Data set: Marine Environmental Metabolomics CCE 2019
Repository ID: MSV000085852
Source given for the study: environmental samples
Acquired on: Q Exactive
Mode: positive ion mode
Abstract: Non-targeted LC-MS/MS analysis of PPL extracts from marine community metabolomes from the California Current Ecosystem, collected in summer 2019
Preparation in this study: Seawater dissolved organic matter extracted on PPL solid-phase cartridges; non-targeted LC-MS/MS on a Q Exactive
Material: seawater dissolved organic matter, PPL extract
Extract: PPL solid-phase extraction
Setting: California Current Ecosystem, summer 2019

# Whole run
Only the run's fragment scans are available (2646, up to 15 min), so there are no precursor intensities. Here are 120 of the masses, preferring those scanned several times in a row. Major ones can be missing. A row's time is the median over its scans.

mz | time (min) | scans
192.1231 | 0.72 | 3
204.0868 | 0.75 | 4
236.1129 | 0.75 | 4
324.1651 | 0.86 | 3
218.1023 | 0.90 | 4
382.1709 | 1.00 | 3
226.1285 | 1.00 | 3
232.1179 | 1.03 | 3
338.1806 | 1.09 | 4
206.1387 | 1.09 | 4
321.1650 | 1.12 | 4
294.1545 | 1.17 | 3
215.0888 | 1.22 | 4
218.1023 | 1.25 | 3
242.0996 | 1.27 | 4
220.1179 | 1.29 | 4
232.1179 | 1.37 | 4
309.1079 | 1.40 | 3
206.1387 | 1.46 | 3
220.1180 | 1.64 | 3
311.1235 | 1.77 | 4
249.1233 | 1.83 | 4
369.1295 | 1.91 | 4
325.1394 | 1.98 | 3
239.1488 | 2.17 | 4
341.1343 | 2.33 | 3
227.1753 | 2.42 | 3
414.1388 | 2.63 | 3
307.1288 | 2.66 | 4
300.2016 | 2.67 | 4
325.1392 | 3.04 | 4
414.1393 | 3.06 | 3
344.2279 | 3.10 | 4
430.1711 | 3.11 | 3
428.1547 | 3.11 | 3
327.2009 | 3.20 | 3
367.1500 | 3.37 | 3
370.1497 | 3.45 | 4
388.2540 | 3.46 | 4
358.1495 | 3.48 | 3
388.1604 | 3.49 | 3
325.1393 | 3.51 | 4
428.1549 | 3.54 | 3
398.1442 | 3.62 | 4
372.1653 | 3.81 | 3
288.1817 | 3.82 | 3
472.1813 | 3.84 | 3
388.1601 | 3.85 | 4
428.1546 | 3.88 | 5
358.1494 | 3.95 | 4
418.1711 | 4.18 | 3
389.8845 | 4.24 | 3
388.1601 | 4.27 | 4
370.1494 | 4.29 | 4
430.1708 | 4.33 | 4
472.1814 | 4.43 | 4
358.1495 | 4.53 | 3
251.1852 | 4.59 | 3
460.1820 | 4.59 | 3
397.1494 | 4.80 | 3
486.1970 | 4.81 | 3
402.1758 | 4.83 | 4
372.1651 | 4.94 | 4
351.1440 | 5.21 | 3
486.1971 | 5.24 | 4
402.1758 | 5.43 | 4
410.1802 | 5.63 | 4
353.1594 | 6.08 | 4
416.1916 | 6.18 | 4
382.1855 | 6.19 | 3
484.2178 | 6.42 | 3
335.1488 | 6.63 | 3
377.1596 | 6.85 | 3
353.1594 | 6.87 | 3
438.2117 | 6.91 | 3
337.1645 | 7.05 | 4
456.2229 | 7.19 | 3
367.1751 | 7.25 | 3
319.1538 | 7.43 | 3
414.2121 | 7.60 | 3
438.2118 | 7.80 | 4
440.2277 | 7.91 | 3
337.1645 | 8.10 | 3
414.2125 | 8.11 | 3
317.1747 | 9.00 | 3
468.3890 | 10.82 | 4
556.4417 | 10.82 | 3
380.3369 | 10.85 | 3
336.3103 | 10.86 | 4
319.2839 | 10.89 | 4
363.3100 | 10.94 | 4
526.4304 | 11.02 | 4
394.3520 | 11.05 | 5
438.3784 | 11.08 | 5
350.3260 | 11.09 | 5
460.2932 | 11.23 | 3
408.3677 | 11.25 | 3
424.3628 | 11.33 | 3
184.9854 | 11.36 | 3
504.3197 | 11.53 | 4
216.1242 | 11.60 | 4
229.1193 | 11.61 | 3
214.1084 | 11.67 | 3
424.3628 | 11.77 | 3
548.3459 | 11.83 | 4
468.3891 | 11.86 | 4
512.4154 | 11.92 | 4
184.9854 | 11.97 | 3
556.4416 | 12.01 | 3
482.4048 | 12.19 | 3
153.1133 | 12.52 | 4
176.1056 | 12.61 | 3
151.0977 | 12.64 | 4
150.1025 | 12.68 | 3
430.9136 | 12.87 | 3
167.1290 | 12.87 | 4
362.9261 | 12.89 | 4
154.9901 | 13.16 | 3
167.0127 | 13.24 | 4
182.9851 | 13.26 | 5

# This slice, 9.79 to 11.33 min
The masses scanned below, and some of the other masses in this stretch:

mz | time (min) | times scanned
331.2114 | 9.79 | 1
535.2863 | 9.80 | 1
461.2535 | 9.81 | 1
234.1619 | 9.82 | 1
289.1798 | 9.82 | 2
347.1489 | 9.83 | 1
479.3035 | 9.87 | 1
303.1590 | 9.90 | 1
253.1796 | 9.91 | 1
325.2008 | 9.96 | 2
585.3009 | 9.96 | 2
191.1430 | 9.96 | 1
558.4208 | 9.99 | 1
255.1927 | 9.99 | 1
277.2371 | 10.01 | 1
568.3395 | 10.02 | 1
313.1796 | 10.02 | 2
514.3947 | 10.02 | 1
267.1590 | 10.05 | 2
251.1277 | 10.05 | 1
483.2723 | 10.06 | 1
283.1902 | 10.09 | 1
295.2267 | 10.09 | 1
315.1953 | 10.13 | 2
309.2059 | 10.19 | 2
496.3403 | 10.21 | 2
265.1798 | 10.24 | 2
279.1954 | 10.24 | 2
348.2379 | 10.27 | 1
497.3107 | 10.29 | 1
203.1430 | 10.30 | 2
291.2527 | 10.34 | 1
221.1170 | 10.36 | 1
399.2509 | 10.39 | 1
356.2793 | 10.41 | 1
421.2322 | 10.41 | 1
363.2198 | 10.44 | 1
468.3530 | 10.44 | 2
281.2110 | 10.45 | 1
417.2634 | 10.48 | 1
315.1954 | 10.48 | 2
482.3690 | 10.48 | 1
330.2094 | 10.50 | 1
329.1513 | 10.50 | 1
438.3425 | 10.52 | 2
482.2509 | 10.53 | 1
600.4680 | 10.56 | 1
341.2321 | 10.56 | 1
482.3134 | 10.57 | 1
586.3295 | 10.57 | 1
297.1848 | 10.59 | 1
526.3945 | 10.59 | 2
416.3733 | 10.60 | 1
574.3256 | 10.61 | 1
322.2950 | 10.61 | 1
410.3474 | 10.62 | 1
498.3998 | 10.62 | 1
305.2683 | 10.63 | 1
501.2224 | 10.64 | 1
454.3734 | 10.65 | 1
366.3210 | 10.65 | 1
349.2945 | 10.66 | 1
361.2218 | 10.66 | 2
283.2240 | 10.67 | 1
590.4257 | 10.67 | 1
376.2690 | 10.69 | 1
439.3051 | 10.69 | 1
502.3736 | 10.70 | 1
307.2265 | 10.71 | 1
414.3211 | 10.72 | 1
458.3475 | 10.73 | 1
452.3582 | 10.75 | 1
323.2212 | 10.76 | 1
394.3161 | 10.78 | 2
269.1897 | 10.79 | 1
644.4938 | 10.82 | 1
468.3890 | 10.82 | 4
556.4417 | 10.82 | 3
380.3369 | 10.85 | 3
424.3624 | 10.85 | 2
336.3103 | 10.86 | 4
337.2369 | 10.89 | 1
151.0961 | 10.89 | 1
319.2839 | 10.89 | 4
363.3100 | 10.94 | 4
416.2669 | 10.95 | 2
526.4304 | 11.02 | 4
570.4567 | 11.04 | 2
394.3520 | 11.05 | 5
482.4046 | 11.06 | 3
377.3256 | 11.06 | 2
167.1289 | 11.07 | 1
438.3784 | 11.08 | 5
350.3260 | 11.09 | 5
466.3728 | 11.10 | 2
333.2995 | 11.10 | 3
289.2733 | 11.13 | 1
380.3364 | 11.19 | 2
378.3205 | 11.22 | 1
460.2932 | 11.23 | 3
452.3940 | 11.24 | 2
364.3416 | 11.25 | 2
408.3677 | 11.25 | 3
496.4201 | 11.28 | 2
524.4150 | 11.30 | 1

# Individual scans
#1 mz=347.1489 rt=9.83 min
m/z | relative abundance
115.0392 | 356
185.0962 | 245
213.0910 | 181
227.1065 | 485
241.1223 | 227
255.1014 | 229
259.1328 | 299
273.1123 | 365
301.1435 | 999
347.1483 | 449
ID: C19H23O6+; most likely C19H22O6 as [M+H]+. No structure assigned.
Annotated peaks: 115.0392 C5H7O3+; 185.0962 C13H13O+; 213.0910 C14H13O2+; 227.1065 C15H15O2+; 241.1223 C16H17O2+; 255.1014 C16H15O3+ (C3H8O3 lost); 259.1328 C16H19O3+ (C3H4O3 lost); 273.1123 C16H17O4+ (C3H6O2 lost); 301.1435 C18H21O4+ (CH2O2 lost); 347.1483 C19H23O6+ (precursor)

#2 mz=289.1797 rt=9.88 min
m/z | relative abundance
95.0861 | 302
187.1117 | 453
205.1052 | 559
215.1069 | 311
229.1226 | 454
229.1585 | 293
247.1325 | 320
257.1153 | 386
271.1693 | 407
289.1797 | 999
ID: Ion formula C18H25O3+; adduct and structure open.
Annotated peaks: 95.0861 C7H11+; 187.1117 C13H15O+; 215.1069 C14H15O2+ (C4H10O lost); 229.1226 C15H17O2+ (C3H8O lost); 229.1585 C16H21O+ (C2H4O2 lost); 247.1325 C15H19O3+ (C3H6 lost); 271.1693 C18H23O2+ (H2O lost); 289.1797 C18H25O3+ (precursor)

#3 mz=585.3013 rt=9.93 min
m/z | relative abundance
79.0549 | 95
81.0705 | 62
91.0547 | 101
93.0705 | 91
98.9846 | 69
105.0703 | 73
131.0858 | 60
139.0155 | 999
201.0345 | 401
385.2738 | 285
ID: Best ion formula, uncertain: C29H47NO9P+. What was isolated is the M+1 isotope of that ion.

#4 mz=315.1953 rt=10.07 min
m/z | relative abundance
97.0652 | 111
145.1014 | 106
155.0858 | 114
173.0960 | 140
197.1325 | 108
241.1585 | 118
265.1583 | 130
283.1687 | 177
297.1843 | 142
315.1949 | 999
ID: Ion formula C20H27O3+; adduct and structure open.
Chance of each structure: COC1=CC2C3CCC(=O)C3(C)CCC2C2(C)CCC(=O)C=C12 as [M+H]+ 26%; COC1=C2C=CC3C4CCC(=O)C4(C)CCC3C2(C)CCC1=O as [M+H]+ 9%; COC1=C2C(O)CC3C4CCC(=O)C4(C)CCC3C2(C)CCC1=O as [M+H-H2O]+ 6%; something else 59%
Annotated peaks: 97.0652 C6H9O+; 155.0858 C12H11+; 173.0960 C12H13O+; 197.1325 C15H17+; 241.1585 C17H21O+ (C3H6O2 lost); 265.1583 C19H21O+; 315.1949 C20H27O3+ (precursor)

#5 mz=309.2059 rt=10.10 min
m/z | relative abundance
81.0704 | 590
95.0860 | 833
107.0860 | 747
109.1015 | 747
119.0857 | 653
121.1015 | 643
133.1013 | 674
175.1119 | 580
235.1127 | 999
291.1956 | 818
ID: Ion formula C18H29O4+; adduct and structure open.
Annotated peaks: 81.0704 C6H9+; 95.0860 C7H11+; 107.0860 C8H11+; 109.1015 C8H13+; 119.0857 C9H11+; 121.1015 C9H13+; 133.1013 C10H13+; 175.1119 C12H15O+; 291.1956 C18H27O3+ (H2O lost)

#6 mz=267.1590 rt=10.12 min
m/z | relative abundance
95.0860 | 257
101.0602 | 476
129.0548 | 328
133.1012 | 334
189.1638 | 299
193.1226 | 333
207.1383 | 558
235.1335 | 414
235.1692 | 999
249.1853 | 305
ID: Ion formula C15H23O4+; adduct and structure open.
Annotated peaks: 95.0860 C7H11+; 101.0602 C5H9O2+; 129.0548 C6H9O3+; 133.1012 C10H13+; 189.1638 C14H21+ (CH2O4 lost); 193.1226 C12H17O2+ (C3H6O2 lost); 207.1383 C13H19O2+ (C2H4O2 lost); 235.1335 C14H19O3+ (CH4O lost)

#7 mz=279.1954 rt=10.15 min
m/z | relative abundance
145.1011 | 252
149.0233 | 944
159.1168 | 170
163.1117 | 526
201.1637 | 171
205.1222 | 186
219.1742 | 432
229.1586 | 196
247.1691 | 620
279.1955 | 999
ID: Ion formula C17H27O3+; adduct and structure open.
Annotated peaks: 159.1168 C12H15+; 163.1117 C11H15O+; 201.1637 C15H21+ (C2H6O3 lost); 205.1222 C13H17O2+ (C4H10O lost); 219.1742 C15H23O+ (C2H4O2 lost); 229.1586 C16H21O+; 247.1691 C16H23O2+ (CH4O lost); 279.1955 C17H27O3+ (precursor)

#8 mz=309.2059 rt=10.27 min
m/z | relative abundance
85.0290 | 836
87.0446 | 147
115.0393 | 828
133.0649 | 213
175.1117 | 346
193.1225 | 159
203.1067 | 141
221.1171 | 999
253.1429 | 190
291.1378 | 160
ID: C18H29O4+; most likely C18H28O4 as [M+H]+. No structure assigned.
Annotated peaks: 85.0290 C4H5O2+; 87.0446 C4H7O2+; 115.0393 C5H7O3+; 133.0649 C9H9O+; 175.1117 C12H15O+; 193.1225 C12H17O2+; 221.1171 C13H17O3+ (C5H12O lost); 253.1429 C14H21O4+ (C4H8 lost)

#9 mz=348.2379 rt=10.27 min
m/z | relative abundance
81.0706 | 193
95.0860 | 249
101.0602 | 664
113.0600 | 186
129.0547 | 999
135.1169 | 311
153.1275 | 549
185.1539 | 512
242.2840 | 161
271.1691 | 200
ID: C17H34NO6+; most likely C17H30O6 as [M+NH4]+. No structure assigned.
Annotated peaks: 81.0706 C6H9+; 95.0860 C7H11+; 101.0602 C5H9O2+; 113.0600 C6H9O2+; 129.0547 C6H9O3+; 135.1169 C10H15+; 153.1275 C10H17O+; 185.1539 C11H21O2+

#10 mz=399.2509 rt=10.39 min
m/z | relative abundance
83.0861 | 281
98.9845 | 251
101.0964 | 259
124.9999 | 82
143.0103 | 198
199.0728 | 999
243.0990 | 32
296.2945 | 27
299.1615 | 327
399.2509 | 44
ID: Putatively Tri(butoxyethyl)phosphate (C18H39O7P, [M+H]+): CCCCOCCOP(=O)(OCCOCCCC)OCCOCCCC Stereochemistry is not determined.
Annotated peaks: 83.0861 C6H11+; 98.9845 H4O4P+; 101.0964 C6H13O+; 124.9999 C2H6O4P+; 143.0103 C2H8O5P+; 199.0728 C6H16O5P+; 243.0990 C8H20O6P+; 299.1615 C12H28O6P+; 399.2509 C18H40O7P+ (precursor)

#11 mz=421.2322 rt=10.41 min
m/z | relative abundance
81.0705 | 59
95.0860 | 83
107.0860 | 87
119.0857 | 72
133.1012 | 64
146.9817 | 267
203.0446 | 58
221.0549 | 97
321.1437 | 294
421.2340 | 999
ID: Comes out with scan 10, and together they fit one molecule, C18H39O7P, as [M+H]+ there and [M+Na]+ here. C18H39O7P, seen as [M+Na]+; assigned to Tri(butoxyethyl)phosphate, CCCCOCCOP(=O)(OCCOCCCC)OCCOCCCC.
Chance of each structure for C18H39O7P [M+Na]+: Tri(butoxyethyl)phosphate, CCCCOCCOP(=O)(OCCOCCCC)OCCOCCCC 100%; something else 0%
Annotated peaks: 81.0705 C6H9+; 95.0860 C7H11+; 107.0860 C8H11+; 119.0857 C9H11+; 133.1012 C10H13+; 146.9817 C2H5NaO4P+; 203.0446 C6H13NaO4P+; 221.0549 C6H15NaO5P+; 321.1437 C12H27NaO6P+; 421.2340 C18H39NaO7P+ (precursor)

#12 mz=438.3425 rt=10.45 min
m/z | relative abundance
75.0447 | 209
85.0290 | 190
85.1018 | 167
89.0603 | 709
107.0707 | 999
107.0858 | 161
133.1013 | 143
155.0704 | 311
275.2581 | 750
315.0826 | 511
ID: C22H48NO7+; most likely C22H44O7 as [M+NH4]+. No structure assigned. A better scan would help confirm this.
Chance of each structure for C22H44O7 [M+NH4]+: CCCCCCCCCCCC(=O)OCCOCCOCCOCCOCCO 13%; something else 87%
Annotated peaks: 75.0447 C3H7O2+; 85.0290 C4H5O2+; 85.1018 C6H13+; 89.0603 C4H9O2+; 107.0707 C4H11O3+; 107.0858 C8H11+; 133.1013 C10H13+; 155.0704 C8H11O3+; 275.2581 C16H35O3+

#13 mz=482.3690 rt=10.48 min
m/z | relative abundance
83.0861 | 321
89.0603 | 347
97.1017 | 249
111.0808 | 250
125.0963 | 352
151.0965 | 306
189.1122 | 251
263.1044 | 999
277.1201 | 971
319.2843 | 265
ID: Best ion formula, uncertain: C24H52NO8+. A better scan would help confirm this.
Annotated peaks: 83.0861 C6H11+; 89.0603 C4H9O2+; 97.1017 C7H13+; 111.0808 C7H11O+; 125.0963 C8H13O+; 151.0965 C6H15O4+; 189.1122 C9H17O4+; 319.2843 C18H39O4+

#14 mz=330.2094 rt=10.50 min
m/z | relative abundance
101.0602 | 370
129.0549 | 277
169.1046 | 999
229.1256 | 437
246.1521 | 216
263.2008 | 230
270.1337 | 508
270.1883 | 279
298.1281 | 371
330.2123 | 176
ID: C17H32NO3S+; most likely C17H31NO3S as [M+H]+. No structure assigned. A better scan would help confirm this.
Annotated peaks: 101.0602 C5H9O2+; 129.0549 C6H9O3+; 169.1046 C10H17S+; 229.1256 C12H21O2S+; 246.1521 C12H24NO2S+ (C5H8O lost); 263.2008 C17H27O2+; 270.1883 C15H28NOS+ (C2H4O2 lost); 330.2123 C17H32NO3S+ (precursor)

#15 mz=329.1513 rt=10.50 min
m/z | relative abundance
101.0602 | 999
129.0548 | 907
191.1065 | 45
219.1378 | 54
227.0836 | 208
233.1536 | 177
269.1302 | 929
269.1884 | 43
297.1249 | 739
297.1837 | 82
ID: Losses from the precursor: CH4O to 297.1249, C2H4O2 to 269.1302. Tentative formulas, best first: C16H26O5P+ 0.50. The first would be C16H25O5P as [M+H]+. Under C16H26O5P+: fragments: 297.1249 C15H22O4P+, 269.1302 C14H22O3P+, 233.1536 C15H21O2+, 227.0836 C11H16O3P+, 219.1378 C14H19O2+, 191.1065 C12H15O2+, 101.0602 C5H9O2+. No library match.

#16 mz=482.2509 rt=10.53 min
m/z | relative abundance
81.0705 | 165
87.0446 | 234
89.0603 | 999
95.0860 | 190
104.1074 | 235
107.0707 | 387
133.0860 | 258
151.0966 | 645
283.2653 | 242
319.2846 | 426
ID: Tentative formulas, best first: C21H41NO9P+ 0.76. Under C21H41NO9P+: peaks explained: 319.2846 C18H39O4+, 151.0966 C6H15O4+, 133.0860 C6H13O3+, 107.0707 C4H11O3+, 104.1074 C5H14NO+, 95.0860 C7H11+, 89.0603 C4H9O2+, 87.0446 C4H7O2+, 81.0705 C6H9+. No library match.

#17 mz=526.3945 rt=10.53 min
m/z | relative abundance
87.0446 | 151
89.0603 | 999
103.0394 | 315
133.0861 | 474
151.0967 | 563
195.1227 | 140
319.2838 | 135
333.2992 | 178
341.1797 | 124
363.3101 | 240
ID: Best ion formula, uncertain: C26H56NO9+.
Annotated peaks: 87.0446 C4H7O2+; 89.0603 C4H9O2+; 103.0394 C4H7O3+; 133.0861 C6H13O3+; 151.0967 C6H15O4+; 195.1227 C8H19O5+; 319.2838 C18H39O4+; 363.3101 C20H43O5+

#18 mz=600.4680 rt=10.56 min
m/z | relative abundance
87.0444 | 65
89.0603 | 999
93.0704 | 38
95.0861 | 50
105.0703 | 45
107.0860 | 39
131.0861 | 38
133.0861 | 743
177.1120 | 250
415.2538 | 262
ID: Likely Polidocanol, CCCCCCCCCCCCOCCOCCOCCOCCOCCOCCOCCOCCOCCO or a close isomer (C30H62O10, [M+NH4]+). Class: Organooxygen compounds.
Annotated peaks: 87.0444 C4H7O2+; 89.0603 C4H9O2+; 95.0861 C7H11+; 105.0703 C8H9+; 133.0861 C6H13O3+; 177.1120 C8H17O4+; 415.2538 C18H39O10+

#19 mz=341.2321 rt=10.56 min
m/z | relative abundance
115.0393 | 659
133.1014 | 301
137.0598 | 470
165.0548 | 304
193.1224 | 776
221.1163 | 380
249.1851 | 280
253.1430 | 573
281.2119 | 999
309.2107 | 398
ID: C19H33O5+; most likely C19H32O5 as [M+H]+. No structure assigned.
Annotated peaks: 115.0393 C5H7O3+; 133.1014 C10H13+; 137.0598 C8H9O2+; 165.0548 C9H9O3+; 193.1224 C12H17O2+; 249.1851 C16H25O2+ (C3H8O3 lost); 253.1430 C14H21O4+ (C5H12O lost); 281.2119 C17H29O3+ (C2H4O2 lost)

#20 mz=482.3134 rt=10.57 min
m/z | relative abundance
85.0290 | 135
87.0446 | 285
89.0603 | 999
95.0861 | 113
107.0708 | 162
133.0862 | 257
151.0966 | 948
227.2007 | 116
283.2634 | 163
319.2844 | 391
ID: Low-mass fragments fit 151.0966 C6H15O4+, 133.0862 C6H13O3+, 107.0708 C4H11O3+, 95.0861 C7H11+, 89.0603 C4H9O2+, 87.0446 C4H7O2+, 85.0290 C4H5O2+. Commonly read as 133.0862 (polyethylene glycol unit), 89.0603 (polyethylene glycol unit), though other structures fit. Formula: undetermined. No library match.

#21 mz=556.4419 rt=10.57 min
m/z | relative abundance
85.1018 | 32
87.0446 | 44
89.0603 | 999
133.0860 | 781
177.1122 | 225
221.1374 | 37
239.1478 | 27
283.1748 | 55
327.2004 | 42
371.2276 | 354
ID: Likely Octaethylene glycol monododecyl ether, CCCCCCCCCCCCOCCOCCOCCOCCOCCOCCOCCOCCO or a close isomer (C28H58O9, [M+NH4]+). Class: Organooxygen compounds.
Annotated peaks: 87.0446 C4H7O2+; 89.0603 C4H9O2+; 133.0860 C6H13O3+; 177.1122 C8H17O4+; 283.1748 C12H27O7+; 371.2276 C16H35O9+

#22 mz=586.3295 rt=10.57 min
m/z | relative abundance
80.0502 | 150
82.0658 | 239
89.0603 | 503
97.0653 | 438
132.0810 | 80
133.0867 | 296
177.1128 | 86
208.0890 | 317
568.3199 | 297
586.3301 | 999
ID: Losses from the precursor: H2O to 568.3199. Low-mass fragments fit 132.0810 C9H10N+, 97.0653 C6H9O+, 89.0603 C4H9O2+, 82.0658 C5H8N+, 80.0502 C5H6N+. Commonly read as 89.0603 (polyethylene glycol unit), though other structures fit. Formula: undetermined. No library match.

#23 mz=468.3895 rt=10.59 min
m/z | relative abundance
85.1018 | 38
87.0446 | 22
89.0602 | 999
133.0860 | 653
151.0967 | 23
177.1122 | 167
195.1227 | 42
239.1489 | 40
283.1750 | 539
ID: C24H54NO7+; most likely C24H50O7 as [M+NH4]+. No structure assigned.
Chance of each structure for C24H50O7 [M+NH4]+: Hexaethylene glycol monododecyl ether, CCCCCCCCCCCCOCCOCCOCCOCCOCCOCCO 38%; CCCCCCCCCCC(C)OCCOCCOCCOCCOCCOCCO (in silico) 5%; something else 57%
Annotated peaks: 195.1227 C8H19O5+; 283.1750 C12H27O7+

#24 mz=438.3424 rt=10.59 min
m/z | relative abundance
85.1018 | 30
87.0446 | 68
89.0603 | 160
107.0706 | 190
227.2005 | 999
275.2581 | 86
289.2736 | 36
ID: Likely CCCCCCCCCCCC(=O)OCCOCCOCCOCCOCCO or a close isomer (C22H44O7, [M+NH4]+). Class: Fatty Acyls.
Annotated peaks: 87.0446 C4H7O2+; 89.0603 C4H9O2+; 107.0706 C4H11O3+; 227.2005 C14H27O2+; 275.2581 C16H35O3+

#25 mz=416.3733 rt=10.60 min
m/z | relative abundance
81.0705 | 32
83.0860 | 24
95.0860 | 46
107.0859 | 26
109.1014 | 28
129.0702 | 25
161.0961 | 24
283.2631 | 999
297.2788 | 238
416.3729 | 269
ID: Best ion formula, uncertain: C24H50NO4+.
Annotated peaks: 95.0860 C7H11+; 283.2631 C18H35O2+; 297.2788 C19H37O2+; 416.3729 C24H50NO4+ (precursor)

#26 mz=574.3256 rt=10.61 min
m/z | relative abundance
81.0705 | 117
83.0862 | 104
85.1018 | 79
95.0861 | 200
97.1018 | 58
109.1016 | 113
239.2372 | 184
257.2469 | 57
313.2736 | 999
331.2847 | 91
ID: A weak lead: SQMG 16:0, C25H48O11S, [M+NH4]+.
Annotated peaks: 81.0705 C6H9+; 83.0862 C6H11+; 85.1018 C6H13+; 95.0861 C7H11+; 97.1018 C7H13+; 109.1016 C8H13+; 239.2372 C16H31O+; 313.2736 C19H37O3+; 331.2847 C19H39O4+

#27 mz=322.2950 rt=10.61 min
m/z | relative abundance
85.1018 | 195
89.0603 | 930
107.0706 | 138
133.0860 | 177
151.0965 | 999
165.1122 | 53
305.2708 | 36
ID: [M+NH4]+ of C17H36O4; a weak lead is 2-[2-(2-undecoxyethoxy)ethoxy]ethanol, CCCCCCCCCCCOCCOCCOCCO or something close to it. Class: Organooxygen compounds.
Annotated peaks: 85.1018 C6H13+; 107.0706 C4H11O3+; 151.0965 C6H15O4+; 165.1122 C7H17O4+

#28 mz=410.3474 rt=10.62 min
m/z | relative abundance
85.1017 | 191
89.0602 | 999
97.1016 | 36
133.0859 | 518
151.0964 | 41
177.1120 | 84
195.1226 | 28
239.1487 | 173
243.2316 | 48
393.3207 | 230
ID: [M+NH4]+ of C21H44O6; a weak lead is 2-[2-[2-[2-(2-undecoxyethoxy)ethoxy]ethoxy]ethoxy]ethanol, CCCCCCCCCCCOCCOCCOCCOCCOCCO or something close to it. Class: Organooxygen compounds.
Annotated peaks: 85.1017 C6H13+; 151.0964 C6H15O4+; 239.1487 C10H23O6+; 393.3207 C21H45O6+ (NH3 lost)

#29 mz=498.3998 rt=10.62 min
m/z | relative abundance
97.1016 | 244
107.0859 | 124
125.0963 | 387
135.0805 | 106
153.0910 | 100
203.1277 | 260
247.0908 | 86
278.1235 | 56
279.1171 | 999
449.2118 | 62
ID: C25H56NO8+; most likely C25H52O8 as [M+NH4]+. No structure assigned. Class: Organooxygen compounds. A better scan would help confirm this.
Chance of each structure for C25H52O8 [M+NH4]+: CCCCCCCCCCCOCCOCCOCCOCCOCCOCCOCCO 34%; something else 66%
Annotated peaks: 97.1016 C7H13+; 107.0859 C8H11+; 125.0963 C8H13O+; 135.0805 C9H11O+; 153.0910 C9H13O2+; 203.1277 C10H19O4+

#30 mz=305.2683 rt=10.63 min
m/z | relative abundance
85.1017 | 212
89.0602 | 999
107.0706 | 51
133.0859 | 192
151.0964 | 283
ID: Appears at about the same time as scan 27, and together they fit one molecule, C17H36O4, as [M+NH4]+ there and [M+H]+ here. Likely 2-[2-(2-undecoxyethoxy)ethoxy]ethanol, CCCCCCCCCCCOCCOCCOCCO or a close isomer (C17H36O4, [M+H]+).
Annotated peaks: 85.1017 C6H13+; 107.0706 C4H11O3+; 151.0964 C6H15O4+

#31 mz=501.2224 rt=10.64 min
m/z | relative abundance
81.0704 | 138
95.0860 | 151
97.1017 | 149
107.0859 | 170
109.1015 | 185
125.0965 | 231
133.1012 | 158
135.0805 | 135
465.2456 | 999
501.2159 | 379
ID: Best ion formula, uncertain: C23H39ClNaO8+. This ion alone may not settle the call.
Annotated peaks: 81.0704 C6H9+; 95.0860 C7H11+; 97.1017 C7H13+; 107.0859 C8H11+; 109.1015 C8H13+; 125.0965 C8H13O+; 133.1012 C10H13+; 135.0805 C9H11O+; 465.2456 C23H38NaO8+ (HCl lost)

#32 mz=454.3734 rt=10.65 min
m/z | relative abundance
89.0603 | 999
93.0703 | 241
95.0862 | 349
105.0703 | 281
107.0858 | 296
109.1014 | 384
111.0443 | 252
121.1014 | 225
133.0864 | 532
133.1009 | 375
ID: [M+NH4]+ of C23H48O7; a weak lead is CCCCCCCCCCCOCCOCCOCCOCCOCCOCCO or something close to it. Class: Organooxygen compounds. A better scan would help confirm this.
Annotated peaks: 89.0603 C4H9O2+; 93.0703 C7H9+; 95.0862 C7H11+; 105.0703 C8H9+; 107.0858 C8H11+; 109.1014 C8H13+; 111.0443 C6H7O2+; 121.1014 C9H13+; 133.0864 C6H13O3+; 133.1009 C10H13+

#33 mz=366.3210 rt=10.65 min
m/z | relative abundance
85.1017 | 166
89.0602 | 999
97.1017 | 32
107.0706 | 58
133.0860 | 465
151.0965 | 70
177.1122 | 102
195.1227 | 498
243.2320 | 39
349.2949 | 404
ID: [M+NH4]+ of C19H40O5; a weak lead is 2-[2-[2-(2-undecoxyethoxy)ethoxy]ethoxy]ethanol, CCCCCCCCCCCOCCOCCOCCOCCO or something close to it. Class: Organooxygen compounds.
Chance of each structure for C19H40O5 [M+NH4]+: 2-[2-[2-(2-undecoxyethoxy)ethoxy]ethoxy]ethanol, CCCCCCCCCCCOCCOCCOCCOCCO 27%; something else 73%
Annotated peaks: 85.1017 C6H13+; 107.0706 C4H11O3+; 151.0965 C6H15O4+; 195.1227 C8H19O5+; 349.2949 C19H41O5+ (NH3 lost)

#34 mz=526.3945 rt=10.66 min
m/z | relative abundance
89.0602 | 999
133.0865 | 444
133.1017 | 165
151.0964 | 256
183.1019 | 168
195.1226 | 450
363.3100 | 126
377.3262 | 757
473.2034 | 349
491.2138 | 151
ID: Best ion formula, uncertain: C26H56NO9+.
Annotated peaks: 89.0602 C4H9O2+; 133.0865 C6H13O3+; 133.1017 C10H13+; 151.0964 C6H15O4+; 183.1019 C10H15O3+; 195.1226 C8H19O5+; 363.3100 C20H43O5+; 377.3262 C21H45O5+

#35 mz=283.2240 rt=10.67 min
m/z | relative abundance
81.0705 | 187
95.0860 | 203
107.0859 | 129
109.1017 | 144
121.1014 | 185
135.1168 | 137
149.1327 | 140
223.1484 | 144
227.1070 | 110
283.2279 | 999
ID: Best ion formula, uncertain: C17H31O3+.
Annotated peaks: 81.0705 C6H9+; 95.0860 C7H11+; 107.0859 C8H11+; 109.1017 C8H13+; 121.1014 C9H13+; 135.1168 C10H15+; 149.1327 C11H17+; 283.2279 C17H31O3+ (precursor)

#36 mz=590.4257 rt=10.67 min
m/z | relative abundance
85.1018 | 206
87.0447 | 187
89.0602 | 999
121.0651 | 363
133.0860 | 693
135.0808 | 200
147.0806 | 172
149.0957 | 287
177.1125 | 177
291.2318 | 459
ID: [M+NH4]+ of C31H56O9; a weak lead is CCCCCCCCCc1ccc(OCCOCCOCCOCCOCCOCCOCCOCCO)cc1 or something close to it. Class: Phenol ethers.
Chance of each structure for C31H56O9 [M+NH4]+: CCCCCCCCCc1ccc(OCCOCCOCCOCCOCCOCCOCCOCCO)cc1 30%; CCCCCCC(C)(C)c1ccc(OCCOCCOCCOCCOCCOCCOCCOCCO)cc1 20%; something else 50%
Annotated peaks: 85.1018 C6H13+; 87.0447 C4H7O2+; 121.0651 C8H9O+; 135.0808 C9H11O+; 147.0806 C10H11O+; 149.0957 C10H13O+; 291.2318 C19H31O2+

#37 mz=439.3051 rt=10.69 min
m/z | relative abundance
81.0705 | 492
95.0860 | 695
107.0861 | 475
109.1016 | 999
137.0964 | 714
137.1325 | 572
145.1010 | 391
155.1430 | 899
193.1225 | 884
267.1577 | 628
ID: Ion formula C25H43O6+; adduct and structure open.
Annotated peaks: 81.0705 C6H9+; 95.0860 C7H11+; 107.0861 C8H11+; 109.1016 C8H13+; 137.0964 C9H13O+; 137.1325 C10H17+; 155.1430 C10H19O+; 193.1225 C12H17O2+

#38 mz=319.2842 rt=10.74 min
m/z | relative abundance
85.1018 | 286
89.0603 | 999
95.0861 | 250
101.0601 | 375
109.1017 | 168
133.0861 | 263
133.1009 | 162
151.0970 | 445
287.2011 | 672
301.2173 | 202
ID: Likely Triethylene Glycol Monododecyl Ether, CCCCCCCCCCCCOCCOCCOCCO or a close isomer (C18H38O4, [M+H]+).
Annotated peaks: 85.1018 C6H13+; 95.0861 C7H11+; 101.0601 C5H9O2+; 109.1017 C8H13+; 133.1009 C10H13+; 151.0970 C6H15O4+

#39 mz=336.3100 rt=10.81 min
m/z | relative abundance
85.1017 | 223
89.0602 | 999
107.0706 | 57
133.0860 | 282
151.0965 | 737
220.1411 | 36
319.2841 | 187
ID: Appears at about the same time as scan 38, and the two masses fit one molecule, C18H38O4, as [M+H]+ there and [M+NH4]+ here. Likely Triethylene Glycol Monododecyl Ether, CCCCCCCCCCCCOCCOCCOCCO or a close isomer (C18H38O4, [M+NH4]+). Class: Organooxygen compounds.
Annotated peaks: 85.1017 C6H13+; 107.0706 C4H11O3+; 151.0965 C6H15O4+; 319.2841 C18H39O4+ (NH3 lost)

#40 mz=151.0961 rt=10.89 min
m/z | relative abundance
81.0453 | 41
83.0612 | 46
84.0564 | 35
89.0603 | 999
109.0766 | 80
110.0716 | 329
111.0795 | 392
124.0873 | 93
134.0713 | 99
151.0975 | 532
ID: Ion formula C6H15O4+; adduct and structure open. Class: Organooxygen compounds. Possibly formed in the source.
Annotated peaks: 89.0603 C4H9O2+ (C2H6O2 lost); 151.0975 C6H15O4+ (precursor)

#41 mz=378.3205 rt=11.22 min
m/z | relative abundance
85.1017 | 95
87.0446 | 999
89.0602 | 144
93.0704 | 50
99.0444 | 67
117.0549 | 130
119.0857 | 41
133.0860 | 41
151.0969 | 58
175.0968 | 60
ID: C20H44NO5+; most likely C20H40O5 as [M+NH4]+. No structure assigned.
Chance of each structure for C20H40O5 [M+NH4]+: 2-[2-(2-dodecoxyethoxy)ethoxy]ethyl acetate, CCCCCCCCCCCCOCCOCCOCCOC(C)=O 7%; methyl 3-[2-(2-dodecoxyethoxy)ethoxy]propanoate, CCCCCCCCCCCCOCCOCCOCCC(=O)OC 4%; something else 89%
Annotated peaks: 85.1017 C6H13+; 87.0446 C4H7O2+; 93.0704 C7H9+; 99.0444 C5H7O2+; 117.0549 C5H9O3+; 119.0857 C9H11+; 151.0969 C6H15O4+; 175.0968 C8H15O4+

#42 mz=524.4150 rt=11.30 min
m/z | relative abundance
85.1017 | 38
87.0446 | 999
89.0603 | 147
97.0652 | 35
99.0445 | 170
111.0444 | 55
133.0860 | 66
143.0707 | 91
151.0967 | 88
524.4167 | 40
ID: Best ion formula, uncertain: C27H58NO8+. This ion alone may not settle the call.
Annotated peaks: 87.0446 C4H7O2+; 99.0445 C5H7O2+; 111.0444 C6H7O2+; 143.0707 C7H11O3+; 151.0967 C6H15O4+; 524.4167 C27H58NO8+ (precursor)

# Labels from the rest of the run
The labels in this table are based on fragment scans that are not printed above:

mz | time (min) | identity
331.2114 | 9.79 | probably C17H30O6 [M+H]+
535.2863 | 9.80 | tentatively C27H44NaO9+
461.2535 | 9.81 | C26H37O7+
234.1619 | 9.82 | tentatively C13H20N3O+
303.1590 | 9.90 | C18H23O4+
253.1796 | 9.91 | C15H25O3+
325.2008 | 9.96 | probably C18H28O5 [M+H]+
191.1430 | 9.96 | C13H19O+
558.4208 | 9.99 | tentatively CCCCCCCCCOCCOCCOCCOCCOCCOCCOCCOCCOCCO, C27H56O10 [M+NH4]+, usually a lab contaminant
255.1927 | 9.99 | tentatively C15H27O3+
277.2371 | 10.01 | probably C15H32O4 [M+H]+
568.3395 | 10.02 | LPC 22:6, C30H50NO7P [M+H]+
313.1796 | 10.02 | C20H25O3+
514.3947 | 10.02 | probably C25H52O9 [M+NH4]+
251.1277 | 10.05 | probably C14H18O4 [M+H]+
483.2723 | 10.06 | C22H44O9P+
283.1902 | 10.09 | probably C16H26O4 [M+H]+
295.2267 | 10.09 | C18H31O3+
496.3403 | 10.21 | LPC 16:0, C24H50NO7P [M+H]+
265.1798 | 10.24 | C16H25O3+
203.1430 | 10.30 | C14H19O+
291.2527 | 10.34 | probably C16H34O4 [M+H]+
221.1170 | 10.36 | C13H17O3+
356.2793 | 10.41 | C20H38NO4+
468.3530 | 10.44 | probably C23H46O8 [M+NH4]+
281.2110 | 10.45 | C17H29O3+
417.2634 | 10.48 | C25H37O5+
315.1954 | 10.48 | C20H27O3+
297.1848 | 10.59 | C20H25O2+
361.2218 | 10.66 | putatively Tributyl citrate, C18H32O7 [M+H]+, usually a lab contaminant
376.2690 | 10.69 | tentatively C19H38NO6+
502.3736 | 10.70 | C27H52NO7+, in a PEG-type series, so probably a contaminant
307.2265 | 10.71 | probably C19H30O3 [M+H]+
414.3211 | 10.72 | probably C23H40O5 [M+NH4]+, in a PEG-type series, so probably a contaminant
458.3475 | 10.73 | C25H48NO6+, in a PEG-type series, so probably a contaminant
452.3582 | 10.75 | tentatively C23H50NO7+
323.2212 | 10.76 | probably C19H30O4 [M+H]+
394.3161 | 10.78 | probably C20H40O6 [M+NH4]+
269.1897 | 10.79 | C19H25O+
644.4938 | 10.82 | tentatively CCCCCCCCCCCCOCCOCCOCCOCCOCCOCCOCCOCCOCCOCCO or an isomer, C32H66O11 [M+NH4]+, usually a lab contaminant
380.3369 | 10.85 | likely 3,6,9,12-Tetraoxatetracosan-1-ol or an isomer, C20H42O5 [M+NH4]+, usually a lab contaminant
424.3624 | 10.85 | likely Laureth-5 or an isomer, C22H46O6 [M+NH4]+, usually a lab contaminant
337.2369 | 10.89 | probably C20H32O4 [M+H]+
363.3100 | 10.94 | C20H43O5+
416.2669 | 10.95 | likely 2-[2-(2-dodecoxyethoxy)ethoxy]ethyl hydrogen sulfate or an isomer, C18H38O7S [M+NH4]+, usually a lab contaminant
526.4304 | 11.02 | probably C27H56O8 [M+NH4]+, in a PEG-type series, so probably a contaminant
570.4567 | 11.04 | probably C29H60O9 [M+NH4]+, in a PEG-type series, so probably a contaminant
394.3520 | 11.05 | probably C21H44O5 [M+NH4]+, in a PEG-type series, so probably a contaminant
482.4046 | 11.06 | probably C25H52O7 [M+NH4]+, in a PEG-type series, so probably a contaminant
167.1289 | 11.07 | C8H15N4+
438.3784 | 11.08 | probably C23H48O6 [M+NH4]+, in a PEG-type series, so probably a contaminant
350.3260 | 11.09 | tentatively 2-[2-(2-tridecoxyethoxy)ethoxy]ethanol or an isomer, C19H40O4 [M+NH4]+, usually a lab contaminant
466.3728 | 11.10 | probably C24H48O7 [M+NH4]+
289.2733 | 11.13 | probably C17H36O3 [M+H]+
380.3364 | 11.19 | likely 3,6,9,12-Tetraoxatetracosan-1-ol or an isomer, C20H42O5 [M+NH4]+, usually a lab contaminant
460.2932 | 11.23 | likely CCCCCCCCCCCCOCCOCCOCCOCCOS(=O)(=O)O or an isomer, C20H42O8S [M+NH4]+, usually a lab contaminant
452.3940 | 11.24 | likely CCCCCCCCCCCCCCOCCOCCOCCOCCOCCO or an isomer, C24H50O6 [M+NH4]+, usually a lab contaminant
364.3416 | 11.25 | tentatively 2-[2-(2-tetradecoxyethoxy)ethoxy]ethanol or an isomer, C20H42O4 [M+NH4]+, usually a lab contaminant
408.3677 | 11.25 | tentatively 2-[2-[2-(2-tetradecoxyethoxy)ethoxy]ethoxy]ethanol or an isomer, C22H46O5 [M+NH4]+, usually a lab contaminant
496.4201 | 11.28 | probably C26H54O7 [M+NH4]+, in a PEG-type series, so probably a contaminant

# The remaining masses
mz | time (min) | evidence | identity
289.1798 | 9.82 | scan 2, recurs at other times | C18H25O3+ (perhaps background, or a peak's tail)
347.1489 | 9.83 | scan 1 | probably C19H22O6 [M+H]+
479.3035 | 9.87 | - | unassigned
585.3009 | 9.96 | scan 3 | perhaps an isotope peak of C29H47NO9P+
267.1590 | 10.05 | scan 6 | C15H23O4+
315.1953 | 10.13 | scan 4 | C20H27O3+
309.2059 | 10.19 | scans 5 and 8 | probably C18H28O4 [M+H]+
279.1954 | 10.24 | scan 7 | C17H27O3+
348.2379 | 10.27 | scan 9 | probably C17H30O6 [M+NH4]+
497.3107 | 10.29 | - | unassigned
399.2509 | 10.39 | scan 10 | putatively Tri(butoxyethyl)phosphate, C18H39O7P [M+H]+, usually a lab contaminant
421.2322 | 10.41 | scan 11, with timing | probably [M+Na]+ of the molecule that gives 399.2509 (putatively Tri(butoxyethyl)phosphate), usually a lab contaminant
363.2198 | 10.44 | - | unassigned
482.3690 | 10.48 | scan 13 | tentatively C24H52NO8+
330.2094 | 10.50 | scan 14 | probably C17H31NO3S [M+H]+
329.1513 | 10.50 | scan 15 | unassigned
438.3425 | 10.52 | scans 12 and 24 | likely CCCCCCCCCCCC(=O)OCCOCCOCCOCCOCCO or an isomer, C22H44O7 [M+NH4]+, usually a lab contaminant
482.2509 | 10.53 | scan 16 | unassigned
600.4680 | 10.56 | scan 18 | likely Polidocanol or an isomer, C30H62O10 [M+NH4]+, usually a lab contaminant
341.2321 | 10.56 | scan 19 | probably C19H32O5 [M+H]+
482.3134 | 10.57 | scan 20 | unassigned
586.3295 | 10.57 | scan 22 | unassigned
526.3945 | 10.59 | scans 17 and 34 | tentatively C26H56NO9+
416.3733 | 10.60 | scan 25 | tentatively C24H50NO4+
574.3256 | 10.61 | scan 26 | tentatively SQMG 16:0, C25H48O11S [M+NH4]+
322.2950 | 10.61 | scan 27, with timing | probably [M+NH4]+ of the molecule that gives 305.2683 (likely 2-[2-(2-undecoxyethoxy)ethoxy]ethanol or an isomer), usually a lab contaminant
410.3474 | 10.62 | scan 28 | tentatively 2-[2-[2-[2-(2-undecoxyethoxy)ethoxy]ethoxy]ethoxy]ethanol or an isomer, C21H44O6 [M+NH4]+, usually a lab contaminant
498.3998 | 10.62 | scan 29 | probably C25H52O8 [M+NH4]+, in a PEG-type series, so probably a contaminant
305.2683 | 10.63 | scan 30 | likely 2-[2-(2-undecoxyethoxy)ethoxy]ethanol or an isomer, C17H36O4 [M+H]+, usually a lab contaminant
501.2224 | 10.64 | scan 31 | tentatively C23H39ClNaO8+
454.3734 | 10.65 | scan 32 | tentatively CCCCCCCCCCCOCCOCCOCCOCCOCCOCCO or an isomer, C23H48O7 [M+NH4]+, usually a lab contaminant
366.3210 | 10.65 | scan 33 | tentatively 2-[2-[2-(2-undecoxyethoxy)ethoxy]ethoxy]ethanol or an isomer, C19H40O5 [M+NH4]+, usually a lab contaminant
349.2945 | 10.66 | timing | probably [M+H]+ of the molecule that gives 366.3210 (C19H40O5), usually a lab contaminant
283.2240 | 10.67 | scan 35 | tentatively C17H31O3+
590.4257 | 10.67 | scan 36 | tentatively CCCCCCCCCc1ccc(OCCOCCOCCOCCOCCOCCOCCOCCO)cc1 or an isomer, C31H56O9 [M+NH4]+, usually a lab contaminant
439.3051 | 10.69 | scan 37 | C25H43O6+
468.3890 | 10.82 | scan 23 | probably C24H50O7 [M+NH4]+, in a PEG-type series, so probably a contaminant
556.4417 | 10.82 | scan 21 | likely Octaethylene glycol monododecyl ether or an isomer, C28H58O9 [M+NH4]+, usually a lab contaminant
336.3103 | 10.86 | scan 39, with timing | probably [M+NH4]+ of the molecule that gives 319.2839 (likely Triethylene Glycol Monododecyl Ether or an isomer), usually a lab contaminant
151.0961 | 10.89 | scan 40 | C6H15O4+
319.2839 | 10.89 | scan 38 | likely Triethylene Glycol Monododecyl Ether or an isomer, C18H38O4 [M+H]+, usually a lab contaminant
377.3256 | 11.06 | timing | probably [M+H]+ of the molecule that gives 394.3520 (C21H44O5), in a PEG-type series, so probably a contaminant
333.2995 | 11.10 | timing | probably [M+H]+ of the molecule that gives 350.3260 (tentatively 2-[2-(2-tridecoxyethoxy)ethoxy]ethanol or an isomer), usually a lab contaminant
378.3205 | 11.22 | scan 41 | probably C20H40O5 [M+NH4]+
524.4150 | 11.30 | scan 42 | tentatively C27H58NO8+

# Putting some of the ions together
- At 10.39 min, 2 masses probably come from one molecule, putatively Tri(butoxyethyl)phosphate (C18H39O7P), usually a lab contaminant: 399.2509 [M+H]+ and 421.2322 [M+Na]+.
- At 10.63 min, 2 masses probably come from one molecule, likely 2-[2-(2-undecoxyethoxy)ethoxy]ethanol or an isomer (C17H36O4), usually a lab contaminant: 305.2683 [M+H]+ and 322.2950 [M+NH4]+.
- At 10.65 min, 2 masses probably come from one molecule, tentatively 2-[2-[2-(2-undecoxyethoxy)ethoxy]ethoxy]ethanol or an isomer (C19H40O5), usually a lab contaminant: 366.3210 [M+NH4]+ and 349.2945 [M+H]+.
- At 10.89 min, 2 masses probably come from one molecule, likely Triethylene Glycol Monododecyl Ether or an isomer (C18H38O4), usually a lab contaminant: 319.2839 [M+H]+ and 336.3103 [M+NH4]+.
- At 11.05 min, 2 masses probably come from one molecule, C21H44O5, in a PEG-type series, so probably a contaminant: 394.3520 [M+NH4]+ and 377.3256 [M+H]+.
- At 11.09 min, 2 masses probably come from one molecule, tentatively 2-[2-(2-tridecoxyethoxy)ethoxy]ethanol or an isomer (C19H40O4), usually a lab contaminant: 350.3260 [M+NH4]+ and 333.2995 [M+H]+.